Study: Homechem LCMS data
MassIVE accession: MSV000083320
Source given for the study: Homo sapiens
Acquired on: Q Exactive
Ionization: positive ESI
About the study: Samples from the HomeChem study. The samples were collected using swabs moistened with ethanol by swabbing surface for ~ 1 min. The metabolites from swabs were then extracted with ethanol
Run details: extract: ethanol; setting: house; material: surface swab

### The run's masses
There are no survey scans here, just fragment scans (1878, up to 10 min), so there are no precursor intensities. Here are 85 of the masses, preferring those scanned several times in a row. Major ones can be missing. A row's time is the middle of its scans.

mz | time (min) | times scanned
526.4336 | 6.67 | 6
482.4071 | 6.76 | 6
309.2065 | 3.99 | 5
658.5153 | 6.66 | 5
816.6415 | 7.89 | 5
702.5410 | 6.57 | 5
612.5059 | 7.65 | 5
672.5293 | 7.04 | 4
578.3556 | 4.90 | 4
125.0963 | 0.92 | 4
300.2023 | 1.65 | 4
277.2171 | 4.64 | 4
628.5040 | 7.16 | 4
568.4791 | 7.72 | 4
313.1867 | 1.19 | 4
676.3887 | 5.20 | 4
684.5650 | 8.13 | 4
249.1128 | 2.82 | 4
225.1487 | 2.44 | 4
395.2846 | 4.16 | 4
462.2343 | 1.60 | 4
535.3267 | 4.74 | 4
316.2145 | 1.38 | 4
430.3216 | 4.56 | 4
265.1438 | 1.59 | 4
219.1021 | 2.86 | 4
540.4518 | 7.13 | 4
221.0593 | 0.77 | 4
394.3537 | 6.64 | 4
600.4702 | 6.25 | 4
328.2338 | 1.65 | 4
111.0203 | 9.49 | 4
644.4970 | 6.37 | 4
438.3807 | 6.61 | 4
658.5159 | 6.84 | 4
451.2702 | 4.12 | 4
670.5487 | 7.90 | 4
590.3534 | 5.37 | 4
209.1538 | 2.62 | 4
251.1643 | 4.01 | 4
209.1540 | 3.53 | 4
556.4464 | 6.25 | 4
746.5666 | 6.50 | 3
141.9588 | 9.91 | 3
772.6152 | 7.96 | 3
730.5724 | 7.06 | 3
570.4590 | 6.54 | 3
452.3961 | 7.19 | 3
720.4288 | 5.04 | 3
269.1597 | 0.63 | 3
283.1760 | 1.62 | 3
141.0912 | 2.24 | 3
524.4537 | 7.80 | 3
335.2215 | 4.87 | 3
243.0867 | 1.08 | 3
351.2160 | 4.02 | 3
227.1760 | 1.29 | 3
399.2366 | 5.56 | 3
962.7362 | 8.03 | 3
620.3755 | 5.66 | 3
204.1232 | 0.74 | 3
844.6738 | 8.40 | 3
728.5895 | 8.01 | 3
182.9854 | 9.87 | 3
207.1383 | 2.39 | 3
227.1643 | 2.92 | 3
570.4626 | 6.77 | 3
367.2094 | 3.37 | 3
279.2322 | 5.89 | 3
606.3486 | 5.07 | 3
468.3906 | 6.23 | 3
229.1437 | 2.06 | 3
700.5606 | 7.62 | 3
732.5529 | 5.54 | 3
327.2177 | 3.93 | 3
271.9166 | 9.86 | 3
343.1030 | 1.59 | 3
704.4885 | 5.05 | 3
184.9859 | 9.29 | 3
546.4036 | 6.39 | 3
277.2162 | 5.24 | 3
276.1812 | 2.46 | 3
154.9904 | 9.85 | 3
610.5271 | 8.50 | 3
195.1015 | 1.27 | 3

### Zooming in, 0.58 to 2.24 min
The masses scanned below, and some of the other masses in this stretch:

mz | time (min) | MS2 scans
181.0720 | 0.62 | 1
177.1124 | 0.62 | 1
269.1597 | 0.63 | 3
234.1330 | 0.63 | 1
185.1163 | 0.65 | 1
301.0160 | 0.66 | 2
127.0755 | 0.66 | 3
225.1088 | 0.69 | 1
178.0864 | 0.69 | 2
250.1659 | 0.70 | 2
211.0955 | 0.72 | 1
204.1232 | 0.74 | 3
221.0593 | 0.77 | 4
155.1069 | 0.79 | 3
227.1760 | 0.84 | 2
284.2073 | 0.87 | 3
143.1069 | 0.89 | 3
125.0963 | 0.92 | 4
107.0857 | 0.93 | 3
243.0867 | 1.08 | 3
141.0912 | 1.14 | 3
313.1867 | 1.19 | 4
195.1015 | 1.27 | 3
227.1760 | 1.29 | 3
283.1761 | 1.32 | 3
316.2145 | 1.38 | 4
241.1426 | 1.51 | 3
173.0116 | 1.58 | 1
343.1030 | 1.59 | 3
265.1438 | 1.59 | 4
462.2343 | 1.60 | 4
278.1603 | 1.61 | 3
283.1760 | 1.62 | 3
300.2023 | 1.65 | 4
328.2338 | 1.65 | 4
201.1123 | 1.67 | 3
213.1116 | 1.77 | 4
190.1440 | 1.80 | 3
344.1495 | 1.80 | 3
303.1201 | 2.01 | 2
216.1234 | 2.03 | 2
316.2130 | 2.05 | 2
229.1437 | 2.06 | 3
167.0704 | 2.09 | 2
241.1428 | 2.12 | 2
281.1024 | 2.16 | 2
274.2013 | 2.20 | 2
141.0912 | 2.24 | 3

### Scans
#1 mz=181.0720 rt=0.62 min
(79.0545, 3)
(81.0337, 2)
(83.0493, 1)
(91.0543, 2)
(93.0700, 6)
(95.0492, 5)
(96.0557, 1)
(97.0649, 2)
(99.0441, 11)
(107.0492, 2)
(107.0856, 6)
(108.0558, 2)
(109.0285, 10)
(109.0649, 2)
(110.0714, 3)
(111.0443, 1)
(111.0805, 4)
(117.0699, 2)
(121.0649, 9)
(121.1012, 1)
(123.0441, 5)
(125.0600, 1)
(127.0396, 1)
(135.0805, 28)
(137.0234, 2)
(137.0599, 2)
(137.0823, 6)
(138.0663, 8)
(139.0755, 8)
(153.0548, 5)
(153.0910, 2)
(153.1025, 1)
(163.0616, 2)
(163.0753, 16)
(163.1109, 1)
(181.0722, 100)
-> Likely formula C7H8N4O2 ([M+H]+, ion C7H9N4O2+).

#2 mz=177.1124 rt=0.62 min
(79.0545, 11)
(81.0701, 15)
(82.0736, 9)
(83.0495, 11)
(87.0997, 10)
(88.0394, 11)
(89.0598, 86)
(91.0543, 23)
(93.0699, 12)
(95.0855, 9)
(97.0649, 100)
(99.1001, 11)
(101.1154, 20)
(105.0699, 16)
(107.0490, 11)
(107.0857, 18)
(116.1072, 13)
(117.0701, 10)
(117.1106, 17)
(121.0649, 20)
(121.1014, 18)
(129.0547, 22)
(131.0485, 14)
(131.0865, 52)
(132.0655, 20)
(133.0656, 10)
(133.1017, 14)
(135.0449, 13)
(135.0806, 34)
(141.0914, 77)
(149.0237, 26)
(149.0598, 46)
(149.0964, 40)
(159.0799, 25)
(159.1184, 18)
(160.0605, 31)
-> Possibly a dimer of the ion at 89.0598. Precursor loses 2 H2O to 141.0914. Small ions: 132.0655 C5H10NO3+, 116.1072 C6H14NO+, 89.0598 C4H9O2+. No formula scored well. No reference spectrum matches.

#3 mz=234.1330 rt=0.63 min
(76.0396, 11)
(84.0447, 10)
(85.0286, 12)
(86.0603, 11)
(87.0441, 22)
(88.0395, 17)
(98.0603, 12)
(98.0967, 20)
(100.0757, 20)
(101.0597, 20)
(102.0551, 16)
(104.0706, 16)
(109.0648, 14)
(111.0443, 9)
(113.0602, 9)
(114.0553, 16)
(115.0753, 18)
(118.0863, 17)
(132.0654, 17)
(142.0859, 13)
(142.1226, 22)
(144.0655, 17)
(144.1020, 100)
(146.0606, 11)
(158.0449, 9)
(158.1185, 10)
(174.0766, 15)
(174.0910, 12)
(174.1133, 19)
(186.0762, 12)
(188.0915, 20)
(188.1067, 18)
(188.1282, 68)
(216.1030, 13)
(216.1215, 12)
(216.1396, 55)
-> Best ion formula, uncertain: C10H20NO5+. Confidence 0.68.
Peak assignments:
m/z 76.0396 C2H6NO2+ (C8H14O3 lost)
m/z 84.0447 C4H6NO+ (C6H14O4 lost)
m/z 85.0286 C4H5O2+ (C6H15NO3 lost)
m/z 86.0603 C4H8NO+ (C6H12O4 lost)
m/z 87.0441 C4H7O2+ (C6H13NO3 lost)
m/z 88.0395 C3H6NO2+ (C7H14O3 lost)
m/z 98.0603 C5H8NO+ (C5H12O4 lost)
m/z 98.0967 C6H12N+ (C4H8O5 lost)
m/z 100.0757 C5H10NO+ (C5H10O4 lost)
m/z 101.0597 C5H9O2+ (C5H11NO3 lost)
m/z 102.0551 C4H8NO2+ (C6H12O3 lost)
m/z 104.0706 C4H10NO2+ (C6H10O3 lost)
m/z 109.0648 C7H9O+
m/z 111.0443 C6H7O2+
m/z 113.0602 C6H9O2+ (C4H11NO3 lost)
m/z 114.0553 C5H8NO2+ (C5H12O3 lost)
m/z 115.0753 C6H11O2+ (C4H9NO3 lost)
m/z 118.0863 C5H12NO2+ (C5H8O3 lost)
m/z 132.0654 C5H10NO3+ (C5H10O2 lost)
m/z 142.0859 C7H12NO2+ (C3H8O3 lost)
m/z 142.1226 C8H16NO+ (C2H4O4 lost)
m/z 144.0655 C6H10NO3+ (C4H10O2 lost)
m/z 144.1020 C7H14NO2+ (C3H6O3 lost)
m/z 146.0606 C9H8NO+
m/z 158.1185 C8H16NO2+ (C2H4O3 lost)
m/z 174.0766 C7H12NO4+ (C3H8O lost)
m/z 174.1133 C8H16NO3+ (C2H4O2 lost)
m/z 186.0762 C8H12NO4+
m/z 188.0915 C8H14NO4+ (C2H6O lost)
m/z 188.1282 C9H18NO3+ (CH2O2 lost)

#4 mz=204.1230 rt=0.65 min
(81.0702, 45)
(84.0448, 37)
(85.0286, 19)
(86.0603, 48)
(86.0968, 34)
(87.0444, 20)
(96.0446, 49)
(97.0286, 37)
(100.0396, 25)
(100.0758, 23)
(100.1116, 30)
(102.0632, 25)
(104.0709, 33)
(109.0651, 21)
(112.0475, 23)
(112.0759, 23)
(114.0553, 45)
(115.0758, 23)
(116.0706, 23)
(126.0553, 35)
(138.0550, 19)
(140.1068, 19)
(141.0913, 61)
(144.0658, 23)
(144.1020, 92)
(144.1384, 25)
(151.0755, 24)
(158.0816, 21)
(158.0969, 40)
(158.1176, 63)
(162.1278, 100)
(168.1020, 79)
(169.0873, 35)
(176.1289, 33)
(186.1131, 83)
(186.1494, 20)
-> Best ion formula, uncertain: C9H18NO4+. Confidence 0.78.
Peak assignments:
m/z 81.0702 C6H9+ (C3H9NO4 lost)
m/z 84.0448 C4H6NO+ (C5H12O3 lost)
m/z 85.0286 C4H5O2+ (C5H13NO2 lost)
m/z 86.0603 C4H8NO+ (C5H10O3 lost)
m/z 86.0968 C5H12N+ (C4H6O4 lost)
m/z 87.0444 C4H7O2+ (C5H11NO2 lost)
m/z 96.0446 C5H6NO+
m/z 97.0286 C5H5O2+
m/z 100.0396 C4H6NO2+ (C5H12O2 lost)
m/z 100.0758 C5H10NO+ (C4H8O3 lost)
m/z 100.1116 C6H14N+ (C3H4O4 lost)
m/z 104.0709 C4H10NO2+ (C5H8O2 lost)
m/z 109.0651 C7H9O+
m/z 112.0759 C6H10NO+ (C3H8O3 lost)
m/z 114.0553 C5H8NO2+ (C4H10O2 lost)
m/z 115.0758 C6H11O2+ (C3H7NO2 lost)
m/z 116.0706 C5H10NO2+ (C4H8O2 lost)
m/z 126.0553 C6H8NO2+
m/z 138.0550 C7H8NO2+
m/z 140.1068 C8H14NO+ (CH2O2 + H2O lost)
m/z 141.0913 C8H13O2+ (CH5NO2 lost)
m/z 144.0658 C6H10NO3+ (C3H8O lost)
m/z 144.1020 C7H14NO2+ (C2H4O2 lost)
m/z 151.0755 C9H11O2+ (2 H2O + NH3 lost)
m/z 158.0816 C7H12NO3+ (C2H6O lost)
m/z 158.1176 C8H16NO2+ (CH2O2 lost)
m/z 168.1020 C9H14NO2+ (2 H2O lost)
m/z 176.1289 C8H18NO3+ (CO lost)
m/z 186.1131 C9H16NO3+ (H2O lost)

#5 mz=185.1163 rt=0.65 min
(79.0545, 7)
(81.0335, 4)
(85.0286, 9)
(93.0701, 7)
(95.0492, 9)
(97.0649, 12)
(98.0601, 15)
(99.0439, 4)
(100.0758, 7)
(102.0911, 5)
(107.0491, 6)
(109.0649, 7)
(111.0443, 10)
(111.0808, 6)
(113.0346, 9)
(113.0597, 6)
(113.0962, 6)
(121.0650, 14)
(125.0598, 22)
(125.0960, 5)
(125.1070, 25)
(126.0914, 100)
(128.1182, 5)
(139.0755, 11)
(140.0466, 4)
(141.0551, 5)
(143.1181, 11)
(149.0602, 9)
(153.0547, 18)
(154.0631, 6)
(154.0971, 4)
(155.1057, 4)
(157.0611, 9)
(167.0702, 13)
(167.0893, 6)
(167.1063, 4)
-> Precursor loses C2H6O to 139.0755. Small ions: 143.1181 C7H15N2O+, 141.0551 C7H9O3+, 128.1182 C6H14N3+, 126.0914 C7H12NO+, 125.1070 C7H13N2+, 125.0598 C7H9O2+, 113.0962 C7H13O+, 113.0597 C6H9O2+, 113.0346 C4H5N2O2+, 111.0808 C7H11O+, 111.0443 C6H7O2+, 109.0649 C7H9O+, 97.0649 C6H9O+, 95.0492 C6H7O+, 93.0701 C7H9+, 85.0286 C4H5O2+, 79.0545 C6H7+. No formula scored well. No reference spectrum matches.

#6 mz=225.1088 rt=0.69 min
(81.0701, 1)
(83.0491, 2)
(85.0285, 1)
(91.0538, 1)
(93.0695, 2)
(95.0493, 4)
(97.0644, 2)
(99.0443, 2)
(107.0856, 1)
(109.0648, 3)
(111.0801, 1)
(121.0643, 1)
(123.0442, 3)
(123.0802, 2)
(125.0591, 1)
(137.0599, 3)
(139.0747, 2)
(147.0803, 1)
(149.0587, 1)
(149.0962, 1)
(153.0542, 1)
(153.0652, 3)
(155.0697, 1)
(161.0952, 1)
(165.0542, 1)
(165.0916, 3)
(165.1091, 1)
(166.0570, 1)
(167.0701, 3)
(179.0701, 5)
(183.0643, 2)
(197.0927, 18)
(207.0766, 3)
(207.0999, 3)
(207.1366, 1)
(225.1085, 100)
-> Small ions: 99.0443 C5H7O2+, 85.0285 C4H5O2+, 83.0491 C5H7O+, 81.0701 C6H9+. No formula scored well. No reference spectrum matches.

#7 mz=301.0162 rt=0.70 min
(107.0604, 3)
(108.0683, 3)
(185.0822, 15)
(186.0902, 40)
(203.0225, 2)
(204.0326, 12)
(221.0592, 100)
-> Precursor loses SO3 to 221.0592. Tentative formulas, best first: C10H10ClN4O3S+ 0.36. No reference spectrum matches.

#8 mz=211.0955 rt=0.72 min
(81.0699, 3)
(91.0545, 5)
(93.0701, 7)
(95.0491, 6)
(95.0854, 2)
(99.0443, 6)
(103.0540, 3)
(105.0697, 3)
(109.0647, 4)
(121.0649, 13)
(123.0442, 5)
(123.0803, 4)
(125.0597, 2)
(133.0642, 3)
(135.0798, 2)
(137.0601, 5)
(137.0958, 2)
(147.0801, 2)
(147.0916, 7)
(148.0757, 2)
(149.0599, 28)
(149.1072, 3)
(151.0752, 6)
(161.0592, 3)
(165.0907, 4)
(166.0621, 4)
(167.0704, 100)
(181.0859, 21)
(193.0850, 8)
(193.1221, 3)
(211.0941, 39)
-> Precursor loses CH2O to 181.0859. Small ions: 147.0916 C9H11N2+, 121.0649 C8H9O+, 99.0443 C5H7O2+, 95.0491 C6H7O+, 93.0701 C7H9+, 91.0545 C7H7+. No formula scored well. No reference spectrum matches.

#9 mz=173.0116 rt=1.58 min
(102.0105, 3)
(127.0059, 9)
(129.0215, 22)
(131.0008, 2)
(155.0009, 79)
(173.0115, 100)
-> Likely formula C6H5ClN2O2 ([M+H]+, ion C6H6ClN2O2+). Confidence 0.98.
Peak assignments:
m/z 102.0105 C4H5ClN+ (C2HNO2 lost)
m/z 127.0059 C5H4ClN2+ (CH2O2 lost)
m/z 129.0215 C5H6ClN2+ (CO2 lost)
m/z 155.0009 C6H4ClN2O+ (H2O lost)
m/z 173.0115 C6H6ClN2O2+ precursor
Possible structures for C6H5ClN2O2 [M+H]+ (probability):
0.10 O=C(O)C=Cc1nc[nH]c1Cl (in silico)
0.90 not listed

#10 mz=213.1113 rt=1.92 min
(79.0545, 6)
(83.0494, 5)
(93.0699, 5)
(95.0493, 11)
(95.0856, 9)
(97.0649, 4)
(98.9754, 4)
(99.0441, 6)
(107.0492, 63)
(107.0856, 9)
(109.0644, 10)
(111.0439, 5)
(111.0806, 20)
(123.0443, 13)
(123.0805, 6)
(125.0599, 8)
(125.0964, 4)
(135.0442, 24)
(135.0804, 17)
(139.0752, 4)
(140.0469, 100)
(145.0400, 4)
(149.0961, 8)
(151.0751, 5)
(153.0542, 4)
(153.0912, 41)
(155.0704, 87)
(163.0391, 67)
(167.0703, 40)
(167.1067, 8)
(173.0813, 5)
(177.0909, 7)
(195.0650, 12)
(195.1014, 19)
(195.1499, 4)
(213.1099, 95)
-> Precursor loses H2O to 195.1014, C2H6O to 167.0703, C2H4O2 to 153.0912. Small ions: 155.0704 C8H11O3+, 149.0961 C10H13O+, 135.0804 C9H11O+, 125.0599 C7H9O2+, 123.0805 C8H11O+, 123.0443 C7H7O2+, 111.0806 C7H11O+, 107.0856 C8H11+, 107.0492 C7H7O+, 99.0441 C5H7O2+, 95.0856 C7H11+, 95.0493 C6H7O+, 93.0699 C7H9+, 79.0545 C6H7+. No formula scored well. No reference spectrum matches.

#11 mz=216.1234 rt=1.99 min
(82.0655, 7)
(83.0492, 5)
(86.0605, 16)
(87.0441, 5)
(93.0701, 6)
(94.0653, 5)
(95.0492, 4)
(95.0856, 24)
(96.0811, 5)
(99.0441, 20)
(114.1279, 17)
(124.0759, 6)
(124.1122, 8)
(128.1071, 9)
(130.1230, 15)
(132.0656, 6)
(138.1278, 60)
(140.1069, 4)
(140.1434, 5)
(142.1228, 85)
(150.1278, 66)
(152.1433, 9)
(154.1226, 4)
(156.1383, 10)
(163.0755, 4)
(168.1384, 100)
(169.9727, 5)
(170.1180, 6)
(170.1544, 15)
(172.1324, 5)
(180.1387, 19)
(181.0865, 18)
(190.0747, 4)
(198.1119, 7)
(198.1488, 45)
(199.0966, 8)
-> The ion is C10H18NO4+. Confidence 0.94.
Peak assignments:
m/z 83.0492 C5H7O+ (C5H11NO3 lost)
m/z 87.0441 C4H7O2+ (C6H11NO2 lost)
m/z 93.0701 C7H9+ (C3H9NO4 lost)
m/z 95.0492 C6H7O+ (C4H11NO3 lost)
m/z 95.0856 C7H11+ (C3H7NO4 lost)
m/z 99.0441 C5H7O2+ (C5H11NO2 lost)
m/z 154.1226 C9H16NO+ (CH2O3 lost)
m/z 163.0755 C10H11O2+ (2 H2O + NH3 lost)
m/z 170.1180 C9H16NO2+ (CH2O2 lost)
m/z 181.0865 C10H13O3+ (H2O + NH3 lost)
m/z 198.1119 C10H16NO3+ (H2O lost)
m/z 199.0966 C10H15O4+ (NH3 lost)

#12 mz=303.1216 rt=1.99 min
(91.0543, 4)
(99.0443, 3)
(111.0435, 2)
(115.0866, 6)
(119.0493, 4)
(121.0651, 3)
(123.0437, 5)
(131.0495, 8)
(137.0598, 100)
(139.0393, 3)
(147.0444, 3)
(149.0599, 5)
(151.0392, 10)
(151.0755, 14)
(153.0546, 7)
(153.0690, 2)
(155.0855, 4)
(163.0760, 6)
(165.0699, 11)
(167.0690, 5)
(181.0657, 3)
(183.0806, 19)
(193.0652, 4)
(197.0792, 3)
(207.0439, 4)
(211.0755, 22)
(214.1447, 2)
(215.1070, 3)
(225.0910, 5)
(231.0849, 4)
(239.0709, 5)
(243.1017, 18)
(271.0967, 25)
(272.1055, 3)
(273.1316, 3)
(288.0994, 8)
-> Best ion formula, uncertain: C17H19O5+. This scan alone may not settle the call. Confidence 0.74.
Peak assignments:
m/z 123.0437 C7H7O2+ (C10H12O3 lost)
m/z 131.0495 C9H7O+ (C8H12O4 lost)
m/z 137.0598 C8H9O2+ (C9H10O3 lost)
m/z 149.0599 C9H9O2+ (C8H10O3 lost)
m/z 151.0392 C8H7O3+ (C9H12O2 lost)
m/z 151.0755 C9H11O2+ (C8H8O3 lost)
m/z 153.0546 C8H9O3+ (C9H10O2 lost)
m/z 163.0760 C10H11O2+ (C7H8O3 lost)
m/z 165.0699 C13H9+ (C4H10O5 lost)
m/z 183.0806 C13H11O+ (C4H8O4 lost)
m/z 193.0652 C14H9O+
m/z 211.0755 C14H11O2+ (C3H8O3 lost)
m/z 225.0910 C15H13O2+ (C2H6O3 lost)
m/z 239.0709 C15H11O3+
m/z 243.1017 C15H15O3+ (C2H4O2 lost)
m/z 271.0967 C16H15O4+ (CH4O lost)

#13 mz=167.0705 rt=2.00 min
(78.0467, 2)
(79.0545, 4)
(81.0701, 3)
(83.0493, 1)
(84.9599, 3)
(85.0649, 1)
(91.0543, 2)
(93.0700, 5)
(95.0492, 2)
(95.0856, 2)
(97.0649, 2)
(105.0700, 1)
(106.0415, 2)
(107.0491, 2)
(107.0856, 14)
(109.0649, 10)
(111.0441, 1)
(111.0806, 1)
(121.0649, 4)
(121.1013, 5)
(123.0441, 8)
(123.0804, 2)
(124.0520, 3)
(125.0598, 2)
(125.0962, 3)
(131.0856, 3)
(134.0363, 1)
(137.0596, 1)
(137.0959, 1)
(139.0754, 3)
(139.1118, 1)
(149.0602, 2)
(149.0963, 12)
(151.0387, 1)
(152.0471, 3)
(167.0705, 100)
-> Likely formula C9H10O3 ([M+H]+, ion C9H11O3+). Confidence 0.85.
Peak assignments:
m/z 78.0467 C6H6+•
m/z 79.0545 C6H7+ (C3H4O3 lost)
m/z 81.0701 C6H9+ (C3H2O3 lost)
m/z 83.0493 C5H7O+ (C4H4O2 lost)
m/z 85.0649 C5H9O+ (C4H2O2 lost)
m/z 91.0543 C7H7+ (C2H4O3 lost)
m/z 93.0700 C7H9+ (C2H2O3 lost)
m/z 95.0492 C6H7O+ (C3H4O2 lost)
m/z 95.0856 C7H11+ (C2O3 lost)
m/z 97.0649 C6H9O+ (C3H2O2 lost)
m/z 105.0700 C8H9+ (CH2O3 lost)
m/z 106.0415 C7H6O+•
m/z 107.0491 C7H7O+ (C2H4O2 lost)
m/z 109.0649 C7H9O+ (C2H2O2 lost)
m/z 111.0441 C6H7O2+ (C3H4O lost)
m/z 111.0806 C7H11O+ (C2O2 lost)
m/z 121.0649 C8H9O+ (CH2O2 lost)
m/z 123.0441 C7H7O2+ (C2H4O lost)
m/z 123.0804 C8H11O+ (CO2 lost)
m/z 124.0520 C7H8O2+•
m/z 125.0598 C7H9O2+ (C2H2O lost)
m/z 137.0596 C8H9O2+ (CH2O lost)
m/z 139.0754 C8H11O2+ (CO lost)
m/z 149.0602 C9H9O2+ (H2O lost)
m/z 151.0387 C8H7O3+ (CH4 lost)
m/z 152.0471 C8H8O3+•
m/z 167.0705 C9H11O3+ precursor

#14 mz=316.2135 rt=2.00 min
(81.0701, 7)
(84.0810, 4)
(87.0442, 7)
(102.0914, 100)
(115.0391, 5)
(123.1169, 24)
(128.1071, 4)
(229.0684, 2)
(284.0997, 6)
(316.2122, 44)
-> Likely formula C16H29NO5 ([M+H]+, ion C16H30NO5+). Confidence 0.90.
Peak assignments:
m/z 81.0701 C6H9+
m/z 84.0810 C5H10N+
m/z 87.0442 C4H7O2+
m/z 102.0914 C5H12NO+
m/z 115.0391 C5H7O3+
m/z 123.1169 C9H15+ (C7H15NO5 lost)
m/z 128.1071 C7H14NO+ (C9H16O4 lost)
m/z 316.2122 C16H30NO5+ precursor
Possible structures for C16H29NO5 [M+H]+ (probability):
0.11 COC(=O)CCC(=O)OCCN1C(C)(C)CC(O)CC1(C)C
0.03 CC1(C)CC(OC(=O)CCCC(=O)O)CC(C)(C)N1CCO (in silico)
0.03 COC(=O)CCC(=O)OC1CC(C)(C)N(CCO)C(C)(C)C1 (in silico)
0.83 not listed

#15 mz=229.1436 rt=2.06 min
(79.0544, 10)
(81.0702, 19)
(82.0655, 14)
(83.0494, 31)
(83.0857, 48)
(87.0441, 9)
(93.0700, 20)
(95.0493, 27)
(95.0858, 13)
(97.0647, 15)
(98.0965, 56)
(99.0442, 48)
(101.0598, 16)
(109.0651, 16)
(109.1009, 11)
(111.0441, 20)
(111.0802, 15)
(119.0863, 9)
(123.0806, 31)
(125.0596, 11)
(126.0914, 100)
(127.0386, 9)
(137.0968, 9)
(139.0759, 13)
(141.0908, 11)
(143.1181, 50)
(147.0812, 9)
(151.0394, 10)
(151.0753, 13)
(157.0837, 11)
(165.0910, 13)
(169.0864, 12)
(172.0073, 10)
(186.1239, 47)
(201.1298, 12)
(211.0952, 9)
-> Likely formula C12H20O4 ([M+H]+, ion C12H21O4+). This scan alone may not settle the call. Confidence 0.88.
Peak assignments:
m/z 79.0544 C6H7+ (C6H14O4 lost)
m/z 81.0702 C6H9+ (C6H12O4 lost)
m/z 83.0494 C5H7O+ (C7H14O3 lost)
m/z 83.0857 C6H11+ (C6H10O4 lost)
m/z 87.0441 C4H7O2+ (C8H14O2 lost)
m/z 93.0700 C7H9+ (C5H12O4 lost)
m/z 95.0493 C6H7O+ (C6H14O3 lost)
m/z 95.0858 C7H11+ (C5H10O4 lost)
m/z 97.0647 C6H9O+ (C6H12O3 lost)
m/z 99.0442 C5H7O2+ (C7H14O2 lost)
m/z 101.0598 C5H9O2+ (C7H12O2 lost)
m/z 109.0651 C7H9O+ (C5H12O3 lost)
m/z 109.1009 C8H13+ (C4H8O4 lost)
m/z 111.0441 C6H7O2+ (C6H14O2 lost)
m/z 111.0802 C7H11O+ (C5H10O3 lost)
m/z 119.0863 C9H11+
m/z 123.0806 C8H11O+ (C4H10O3 lost)
m/z 125.0596 C7H9O2+ (C5H12O2 lost)
m/z 127.0386 C6H7O3+ (C6H14O lost)
m/z 137.0968 C9H13O+ (C3H8O3 lost)
m/z 139.0759 C8H11O2+ (C4H10O2 lost)
m/z 141.0908 C8H13O2+ (C4H8O2 lost)
m/z 147.0812 C10H11O+
m/z 151.0753 C9H11O2+
m/z 165.0910 C10H13O2+
m/z 169.0864 C9H13O3+ (C3H8O lost)

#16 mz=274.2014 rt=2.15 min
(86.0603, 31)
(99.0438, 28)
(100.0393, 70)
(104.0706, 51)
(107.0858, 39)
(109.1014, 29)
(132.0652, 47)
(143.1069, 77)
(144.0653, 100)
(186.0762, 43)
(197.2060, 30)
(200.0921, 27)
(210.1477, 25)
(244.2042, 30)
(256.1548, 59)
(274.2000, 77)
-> Best ion formula, uncertain: C14H28NO4+. Confidence 0.57.
Peak assignments:
m/z 86.0603 C4H8NO+ (C10H20O3 lost)
m/z 99.0438 C5H7O2+ (C9H21NO2 lost)
m/z 100.0393 C4H6NO2+ (C10H22O2 lost)
m/z 104.0706 C4H10NO2+ (C10H18O2 lost)
m/z 107.0858 C8H11+
m/z 109.1014 C8H13+ (C6H15NO4 lost)
m/z 132.0652 C5H10NO3+ (C9H18O lost)
m/z 143.1069 C8H15O2+ (C6H13NO2 lost)
m/z 144.0653 C6H10NO3+ (C8H18O lost)
m/z 274.2000 C14H28NO4+ precursor

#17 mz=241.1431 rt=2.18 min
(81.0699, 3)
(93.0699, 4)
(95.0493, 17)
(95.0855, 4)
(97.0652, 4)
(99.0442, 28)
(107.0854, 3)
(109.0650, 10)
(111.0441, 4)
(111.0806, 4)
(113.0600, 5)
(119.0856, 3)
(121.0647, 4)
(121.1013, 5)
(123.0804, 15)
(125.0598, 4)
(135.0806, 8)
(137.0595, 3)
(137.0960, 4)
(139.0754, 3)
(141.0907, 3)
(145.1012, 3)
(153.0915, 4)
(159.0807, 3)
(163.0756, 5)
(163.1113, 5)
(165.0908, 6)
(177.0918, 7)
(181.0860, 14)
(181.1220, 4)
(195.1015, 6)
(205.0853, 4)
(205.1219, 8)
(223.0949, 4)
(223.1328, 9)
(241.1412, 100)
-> Precursor loses H2O to 223.1328, 2 H2O to 205.1219, C2H6O to 195.1015, C2H4O2 to 181.1220. Tentative formulas, best first: C13H21O4+ 0.87. If right, neutral C13H20O4, [M+H]+. Assuming C13H21O4+: peaks explained: 223.1328 C13H19O3+, 205.1219 C13H17O2+, 195.1015 C11H15O3+, 181.1220 C11H17O2+, 181.0860 C10H13O3+, 177.0918 C11H13O2+, 165.0908 C10H13O2+, 163.1113 C11H15O+, 163.0756 C10H11O2+, 159.0807 C11H11O+, 153.0915 C9H13O2+, 145.1012 C11H13+, 141.0907 C8H13O2+, 139.0754 C8H11O2+, 137.0960 C9H13O+, 137.0595 C8H9O2+, 135.0806 C9H11O+, 125.0598 C7H9O2+, 123.0804 C8H11O+, 121.1013 C9H13+, 121.0647 C8H9O+, 119.0856 C9H11+, 113.0600 C6H9O2+, 111.0806 C7H11O+, 111.0441 C6H7O2+, 109.0650 C7H9O+, 107.0854 C8H11+, 99.0442 C5H7O2+, 97.0652 C6H9O+, 95.0855 C7H11+, 95.0493 C6H7O+, 93.0699 C7H9+, 81.0699 C6H9+. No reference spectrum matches. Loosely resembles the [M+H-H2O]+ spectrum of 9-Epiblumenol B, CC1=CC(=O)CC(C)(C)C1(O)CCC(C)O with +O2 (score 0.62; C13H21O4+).

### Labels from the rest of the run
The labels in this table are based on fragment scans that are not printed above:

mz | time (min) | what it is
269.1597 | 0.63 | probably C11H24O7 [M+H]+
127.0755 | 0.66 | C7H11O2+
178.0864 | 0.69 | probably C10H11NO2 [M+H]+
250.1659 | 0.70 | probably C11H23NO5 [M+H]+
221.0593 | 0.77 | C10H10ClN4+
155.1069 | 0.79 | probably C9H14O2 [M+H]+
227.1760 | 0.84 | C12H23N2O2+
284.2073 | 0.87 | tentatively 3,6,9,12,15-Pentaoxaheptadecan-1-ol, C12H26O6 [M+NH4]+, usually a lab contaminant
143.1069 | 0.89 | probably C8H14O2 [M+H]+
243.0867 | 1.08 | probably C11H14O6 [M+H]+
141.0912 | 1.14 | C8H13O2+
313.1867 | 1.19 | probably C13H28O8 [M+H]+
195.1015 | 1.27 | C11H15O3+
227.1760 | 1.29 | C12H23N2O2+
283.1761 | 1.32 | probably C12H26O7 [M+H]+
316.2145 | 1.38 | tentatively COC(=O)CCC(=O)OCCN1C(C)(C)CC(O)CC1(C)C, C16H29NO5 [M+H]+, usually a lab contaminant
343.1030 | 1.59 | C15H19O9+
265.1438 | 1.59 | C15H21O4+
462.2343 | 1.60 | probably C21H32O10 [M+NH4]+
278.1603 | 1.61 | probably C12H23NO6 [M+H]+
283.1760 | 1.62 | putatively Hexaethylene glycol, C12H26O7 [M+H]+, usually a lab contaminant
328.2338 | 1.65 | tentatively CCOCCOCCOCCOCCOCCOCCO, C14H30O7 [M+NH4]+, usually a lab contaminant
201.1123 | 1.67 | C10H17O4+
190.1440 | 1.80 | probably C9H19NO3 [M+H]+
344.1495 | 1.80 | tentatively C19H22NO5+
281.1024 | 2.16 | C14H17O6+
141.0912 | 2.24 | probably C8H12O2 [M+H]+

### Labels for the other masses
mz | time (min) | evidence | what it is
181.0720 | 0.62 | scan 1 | probably C7H8N4O2 [M+H]+
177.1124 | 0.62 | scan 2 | unknown
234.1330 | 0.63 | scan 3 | tentatively C10H20NO5+
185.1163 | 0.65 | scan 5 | unknown
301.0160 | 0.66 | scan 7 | unknown
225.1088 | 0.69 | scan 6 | unknown
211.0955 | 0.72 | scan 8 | unknown
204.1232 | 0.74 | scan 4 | tentatively C9H18NO4+
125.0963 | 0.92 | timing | probably [M+H-H2O]+ of the molecule that gives 143.1069 (C8H14O2)
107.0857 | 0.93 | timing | probably [M+H-2H2O]+ of the molecule that gives 143.1069 (C8H14O2)
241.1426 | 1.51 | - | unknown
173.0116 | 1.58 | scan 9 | probably C6H5ClN2O2 [M+H]+
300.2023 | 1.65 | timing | probably [M+NH4]+ of the molecule that gives 283.1760 (putatively Hexaethylene glycol), usually a lab contaminant
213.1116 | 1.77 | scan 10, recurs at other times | unknown (perhaps background, or a peak's tail)
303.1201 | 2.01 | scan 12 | tentatively C17H19O5+
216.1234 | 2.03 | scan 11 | C10H18NO4+
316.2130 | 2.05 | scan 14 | probably C16H29NO5 [M+H]+
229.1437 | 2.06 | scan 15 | probably C12H20O4 [M+H]+
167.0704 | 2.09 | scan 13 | probably C9H10O3 [M+H]+
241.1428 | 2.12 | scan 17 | unknown
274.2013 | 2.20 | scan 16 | tentatively C14H28NO4+

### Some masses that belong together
- At 0.89 min, 3 masses probably come from one molecule, C8H14O2: 143.1069 [M+H]+, 125.0963 [M+H-H2O]+ and 107.0857 [M+H-2H2O]+.
- At 1.62 min, 2 masses probably come from one molecule, putatively Hexaethylene glycol (C12H26O7), usually a lab contaminant: 283.1760 [M+H]+ and 300.2023 [M+NH4]+.